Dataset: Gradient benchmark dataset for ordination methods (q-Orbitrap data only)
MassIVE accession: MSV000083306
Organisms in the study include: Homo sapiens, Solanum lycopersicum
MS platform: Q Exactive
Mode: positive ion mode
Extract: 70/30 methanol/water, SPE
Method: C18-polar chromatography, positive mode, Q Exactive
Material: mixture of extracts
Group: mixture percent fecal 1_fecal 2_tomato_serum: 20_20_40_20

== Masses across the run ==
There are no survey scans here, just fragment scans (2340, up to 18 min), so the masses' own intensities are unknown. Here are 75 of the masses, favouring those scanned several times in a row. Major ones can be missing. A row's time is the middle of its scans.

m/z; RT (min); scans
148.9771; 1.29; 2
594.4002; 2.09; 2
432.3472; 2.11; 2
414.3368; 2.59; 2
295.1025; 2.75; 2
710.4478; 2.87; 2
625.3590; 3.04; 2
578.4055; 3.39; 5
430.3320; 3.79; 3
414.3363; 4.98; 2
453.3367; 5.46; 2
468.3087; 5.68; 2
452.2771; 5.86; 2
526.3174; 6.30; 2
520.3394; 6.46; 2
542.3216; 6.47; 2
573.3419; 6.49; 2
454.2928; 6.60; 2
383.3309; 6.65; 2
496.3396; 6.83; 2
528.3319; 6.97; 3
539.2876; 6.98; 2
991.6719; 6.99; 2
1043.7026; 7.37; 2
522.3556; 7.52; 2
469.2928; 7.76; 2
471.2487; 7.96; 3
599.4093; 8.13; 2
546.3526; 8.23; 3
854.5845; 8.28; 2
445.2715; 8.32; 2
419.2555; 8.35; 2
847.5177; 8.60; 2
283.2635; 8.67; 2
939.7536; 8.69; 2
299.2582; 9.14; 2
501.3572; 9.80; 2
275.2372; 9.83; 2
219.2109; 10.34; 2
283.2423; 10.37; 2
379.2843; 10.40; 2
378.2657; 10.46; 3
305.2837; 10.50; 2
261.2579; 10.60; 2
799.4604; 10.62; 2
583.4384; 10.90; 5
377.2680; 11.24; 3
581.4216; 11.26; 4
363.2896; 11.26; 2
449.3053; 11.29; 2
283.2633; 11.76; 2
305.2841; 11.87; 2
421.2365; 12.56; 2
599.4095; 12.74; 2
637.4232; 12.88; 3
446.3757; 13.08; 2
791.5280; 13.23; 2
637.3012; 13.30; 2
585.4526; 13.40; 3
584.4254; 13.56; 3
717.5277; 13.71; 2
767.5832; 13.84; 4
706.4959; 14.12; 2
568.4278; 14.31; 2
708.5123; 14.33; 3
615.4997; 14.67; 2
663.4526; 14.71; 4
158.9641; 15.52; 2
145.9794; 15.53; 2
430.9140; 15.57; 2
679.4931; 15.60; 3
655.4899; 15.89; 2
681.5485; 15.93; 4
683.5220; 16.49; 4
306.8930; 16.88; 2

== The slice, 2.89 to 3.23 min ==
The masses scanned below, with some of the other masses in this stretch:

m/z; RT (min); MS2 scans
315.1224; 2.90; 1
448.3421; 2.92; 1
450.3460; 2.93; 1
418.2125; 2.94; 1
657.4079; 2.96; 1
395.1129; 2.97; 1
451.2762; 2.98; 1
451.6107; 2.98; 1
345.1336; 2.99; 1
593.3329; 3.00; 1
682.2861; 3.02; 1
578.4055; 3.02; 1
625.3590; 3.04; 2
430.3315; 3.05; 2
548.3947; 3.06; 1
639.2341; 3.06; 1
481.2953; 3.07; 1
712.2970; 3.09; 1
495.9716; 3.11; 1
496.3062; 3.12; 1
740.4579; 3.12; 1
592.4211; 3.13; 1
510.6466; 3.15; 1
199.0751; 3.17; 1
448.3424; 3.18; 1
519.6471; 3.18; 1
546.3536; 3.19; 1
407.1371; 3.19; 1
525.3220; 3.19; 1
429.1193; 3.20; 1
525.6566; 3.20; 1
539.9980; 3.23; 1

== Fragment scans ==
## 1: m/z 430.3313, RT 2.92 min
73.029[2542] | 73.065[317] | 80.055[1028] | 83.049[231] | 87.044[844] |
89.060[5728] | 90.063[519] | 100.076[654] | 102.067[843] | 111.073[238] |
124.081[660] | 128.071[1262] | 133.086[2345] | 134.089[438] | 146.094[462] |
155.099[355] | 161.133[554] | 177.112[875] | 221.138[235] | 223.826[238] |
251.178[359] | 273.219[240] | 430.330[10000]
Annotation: Likely formula C27H43NO3 ([M+H]+, ion C27H44NO3+). A better scan would help confirm this.
Peak formulas, by exact mass:
73.029 C3H5O2+
73.065 C4H9O+
83.049 C5H7O+
87.044 C4H7O2+
100.076 C5H10NO+
128.071 C6H10NO2+
161.133 C12H17+
430.330 precursor

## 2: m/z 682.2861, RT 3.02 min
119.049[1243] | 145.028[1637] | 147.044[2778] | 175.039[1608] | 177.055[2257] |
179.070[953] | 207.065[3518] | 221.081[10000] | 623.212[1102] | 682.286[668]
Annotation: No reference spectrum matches. Ranked ion formulas (unconfirmed): C36H44NO12+, score 0.60. Assuming C36H44NO12+: assigned ions: 623.212 C33H35O12+, 221.081 C12H13O4+, 207.065 C11H11O4+, 179.070 C10H11O3+, 177.055 C10H9O3+, 175.039 C10H7O3+, 147.044 C9H7O2+, 145.028 C9H5O2+, 119.049 C8H7O+. Mass differences fit C3H9N to 623.212.

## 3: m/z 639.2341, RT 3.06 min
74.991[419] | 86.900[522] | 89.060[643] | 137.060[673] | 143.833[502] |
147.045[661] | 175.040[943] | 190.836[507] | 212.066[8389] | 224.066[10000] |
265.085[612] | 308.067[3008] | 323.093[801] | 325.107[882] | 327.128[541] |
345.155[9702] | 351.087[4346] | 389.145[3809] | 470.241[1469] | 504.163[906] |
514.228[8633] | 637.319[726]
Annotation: Best ion formula, uncertain: C36H35N2O9+. A better scan would help confirm this.

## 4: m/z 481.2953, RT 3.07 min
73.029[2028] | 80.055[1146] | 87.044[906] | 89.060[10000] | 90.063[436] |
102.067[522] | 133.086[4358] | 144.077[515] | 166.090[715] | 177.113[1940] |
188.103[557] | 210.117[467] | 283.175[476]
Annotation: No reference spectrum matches. No formula scored well. Fragments with one fitting formula: 144.077 C5H10N3O2+, 133.086 C6H13O3+, 89.060 C4H9O2+, 87.044 C4H7O2+, 73.029 C3H5O2+. Possible markers: 133.086 (polyethylene glycol unit), 89.060 (polyethylene glycol unit).

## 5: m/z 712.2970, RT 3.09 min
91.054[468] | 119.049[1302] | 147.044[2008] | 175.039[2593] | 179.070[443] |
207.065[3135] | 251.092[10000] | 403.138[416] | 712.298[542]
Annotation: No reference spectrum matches. Ranked ion formulas (unconfirmed): C37H46NO13+, score 0.59. Assuming C37H46NO13+: fragments: 403.138 C21H23O8+, 251.092 C13H15O5+, 207.065 C11H11O4+, 179.070 C10H11O3+, 175.039 C10H7O3+, 147.044 C9H7O2+, 119.049 C8H7O+, 91.054 C7H7+.

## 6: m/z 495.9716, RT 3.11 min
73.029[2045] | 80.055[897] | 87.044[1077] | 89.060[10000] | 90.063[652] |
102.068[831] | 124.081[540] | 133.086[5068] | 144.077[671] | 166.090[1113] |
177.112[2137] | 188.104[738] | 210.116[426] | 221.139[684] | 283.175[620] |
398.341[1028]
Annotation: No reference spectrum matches. No formula scored well. Fragments with one fitting formula: 144.077 C5H10N3O2+, 133.086 C6H13O3+, 89.060 C4H9O2+, 87.044 C4H7O2+, 73.029 C3H5O2+. Possible markers: 133.086 (polyethylene glycol unit), 89.060 (polyethylene glycol unit).

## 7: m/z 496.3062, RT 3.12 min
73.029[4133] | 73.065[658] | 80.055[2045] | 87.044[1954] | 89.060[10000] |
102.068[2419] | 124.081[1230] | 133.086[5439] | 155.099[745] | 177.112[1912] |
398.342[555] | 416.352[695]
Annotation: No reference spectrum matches. No formula scored well. Fragments with one fitting formula: 133.086 C6H13O3+, 89.060 C4H9O2+, 87.044 C4H7O2+, 73.065 C4H9O+, 73.029 C3H5O2+. Possible markers: 133.086 (polyethylene glycol unit), 89.060 (polyethylene glycol unit).

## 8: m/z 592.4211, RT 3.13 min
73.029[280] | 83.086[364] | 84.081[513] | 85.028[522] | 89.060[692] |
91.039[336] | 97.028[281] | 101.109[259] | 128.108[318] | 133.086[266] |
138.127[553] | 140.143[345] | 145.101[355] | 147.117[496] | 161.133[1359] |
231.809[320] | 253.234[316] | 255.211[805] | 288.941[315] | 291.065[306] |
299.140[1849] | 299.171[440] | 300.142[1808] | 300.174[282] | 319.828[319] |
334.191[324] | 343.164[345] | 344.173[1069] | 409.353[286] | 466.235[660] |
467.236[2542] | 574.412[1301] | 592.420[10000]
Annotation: Best ion formula, uncertain: C34H58NO7+.

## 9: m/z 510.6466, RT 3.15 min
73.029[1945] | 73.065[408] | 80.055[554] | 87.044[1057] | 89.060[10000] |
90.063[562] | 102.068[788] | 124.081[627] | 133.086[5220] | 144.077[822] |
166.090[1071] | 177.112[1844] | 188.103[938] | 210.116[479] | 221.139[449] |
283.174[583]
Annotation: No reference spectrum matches. No formula scored well. Fragments with one fitting formula: 144.077 C5H10N3O2+, 133.086 C6H13O3+, 89.060 C4H9O2+, 87.044 C4H7O2+, 73.029 C3H5O2+. Possible markers: 133.086 (polyethylene glycol unit), 89.060 (polyethylene glycol unit).

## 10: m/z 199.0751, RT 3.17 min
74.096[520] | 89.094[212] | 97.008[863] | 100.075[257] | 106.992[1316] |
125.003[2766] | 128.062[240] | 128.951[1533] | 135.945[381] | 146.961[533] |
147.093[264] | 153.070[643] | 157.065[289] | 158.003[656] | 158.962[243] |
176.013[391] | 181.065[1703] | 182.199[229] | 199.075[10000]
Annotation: Best ion formula, uncertain: C13H11O2+.

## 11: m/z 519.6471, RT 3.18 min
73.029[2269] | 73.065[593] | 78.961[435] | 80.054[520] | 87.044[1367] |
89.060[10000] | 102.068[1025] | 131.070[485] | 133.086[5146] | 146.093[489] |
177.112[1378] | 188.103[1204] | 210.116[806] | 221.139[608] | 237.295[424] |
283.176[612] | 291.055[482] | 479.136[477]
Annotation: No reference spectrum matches. No formula scored well. Fragments with one fitting formula: 133.086 C6H13O3+, 89.060 C4H9O2+, 87.044 C4H7O2+, 73.065 C4H9O+, 73.029 C3H5O2+. Possible markers: 133.086 (polyethylene glycol unit), 89.060 (polyethylene glycol unit).

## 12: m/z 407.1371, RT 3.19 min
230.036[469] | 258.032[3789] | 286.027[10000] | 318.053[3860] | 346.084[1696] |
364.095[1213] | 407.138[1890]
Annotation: Composition C20H24ClN2O5+; not identified further.
Peak formulas, by exact mass:
230.036 C13H9ClNO+
258.032 C14H9ClNO2+
318.053 C16H13ClNO4+ (loss of C4H11NO)
346.084 C18H17ClNO4+ (loss of C2H7NO)
364.095 C18H19ClNO5+ (loss of C2H5N)
407.138 precursor

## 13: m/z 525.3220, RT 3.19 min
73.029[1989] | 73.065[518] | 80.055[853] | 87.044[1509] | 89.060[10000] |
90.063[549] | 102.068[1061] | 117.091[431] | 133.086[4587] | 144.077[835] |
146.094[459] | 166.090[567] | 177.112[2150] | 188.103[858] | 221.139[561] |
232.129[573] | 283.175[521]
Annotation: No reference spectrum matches. No formula scored well. Fragments with one fitting formula: 144.077 C5H10N3O2+, 133.086 C6H13O3+, 89.060 C4H9O2+, 87.044 C4H7O2+, 73.065 C4H9O+, 73.029 C3H5O2+. Possible markers: 133.086 (polyethylene glycol unit), 89.060 (polyethylene glycol unit).

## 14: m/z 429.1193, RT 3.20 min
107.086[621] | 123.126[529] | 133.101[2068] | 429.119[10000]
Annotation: [M+Na]+ of C20H23ClN2O5, probably Amlodipine metabolite M9, CCOC(=O)c1c(COCCN)nc(C)c(C(=O)OC)c1-c1ccccc1Cl. Likely class: Pyridines and derivatives. Another ion of the same compound would help confirm this.
Peak formulas, by exact mass:
107.086 C8H11+
133.101 C10H13+
429.119 precursor

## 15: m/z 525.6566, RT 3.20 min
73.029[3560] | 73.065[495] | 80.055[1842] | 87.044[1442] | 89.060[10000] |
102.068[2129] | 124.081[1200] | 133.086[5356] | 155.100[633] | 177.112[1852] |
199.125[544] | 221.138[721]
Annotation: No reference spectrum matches. No formula scored well. Fragments with one fitting formula: 133.086 C6H13O3+, 89.060 C4H9O2+, 87.044 C4H7O2+, 73.029 C3H5O2+. Possible markers: 133.086 (polyethylene glycol unit), 89.060 (polyethylene glycol unit).

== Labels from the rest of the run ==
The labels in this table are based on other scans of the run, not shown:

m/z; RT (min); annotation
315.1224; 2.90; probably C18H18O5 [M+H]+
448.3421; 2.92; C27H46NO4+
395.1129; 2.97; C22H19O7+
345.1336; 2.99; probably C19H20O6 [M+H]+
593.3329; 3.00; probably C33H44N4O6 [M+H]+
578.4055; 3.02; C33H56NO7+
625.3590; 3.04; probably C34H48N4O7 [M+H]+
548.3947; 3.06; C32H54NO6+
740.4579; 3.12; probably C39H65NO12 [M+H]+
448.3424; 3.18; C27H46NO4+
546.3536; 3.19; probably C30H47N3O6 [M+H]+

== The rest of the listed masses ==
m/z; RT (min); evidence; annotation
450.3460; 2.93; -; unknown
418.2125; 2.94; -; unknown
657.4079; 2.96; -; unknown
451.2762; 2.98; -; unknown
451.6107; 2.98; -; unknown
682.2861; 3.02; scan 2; unknown
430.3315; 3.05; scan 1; probably C27H43NO3 [M+H]+
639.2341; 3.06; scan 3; tentatively C36H35N2O9+
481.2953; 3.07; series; likely an ethoxylated polymer, one of a series 44.026 Da apart in neutral mass
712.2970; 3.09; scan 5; unknown
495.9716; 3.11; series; likely an ethoxylated polymer, one of a series 44.026 Da apart in neutral mass
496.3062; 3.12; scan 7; unknown
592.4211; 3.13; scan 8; tentatively C34H58NO7+
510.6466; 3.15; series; likely an ethoxylated polymer, one of a series 44.026 Da apart in neutral mass
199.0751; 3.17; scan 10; tentatively C13H11O2+
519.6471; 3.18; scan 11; unknown
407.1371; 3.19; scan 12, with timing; probably [M+H]+ of the molecule that gives 429.1193 (likely Amlodipine metabolite M9)
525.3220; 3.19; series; likely an ethoxylated polymer, one of a series 44.026 Da apart in neutral mass
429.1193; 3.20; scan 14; likely Amlodipine metabolite M9, C20H23ClN2O5 [M+Na]+
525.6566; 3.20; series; likely an ethoxylated polymer, one of a series 44.026 Da apart in neutral mass
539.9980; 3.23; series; likely an ethoxylated polymer, one of a series 44.026 Da apart in neutral mass

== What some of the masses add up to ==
- At 3.20 min, 2 masses probably come from one molecule, likely Amlodipine metabolite M9 (C20H23ClN2O5): 429.1193 [M+Na]+ and 407.1371 [M+H]+.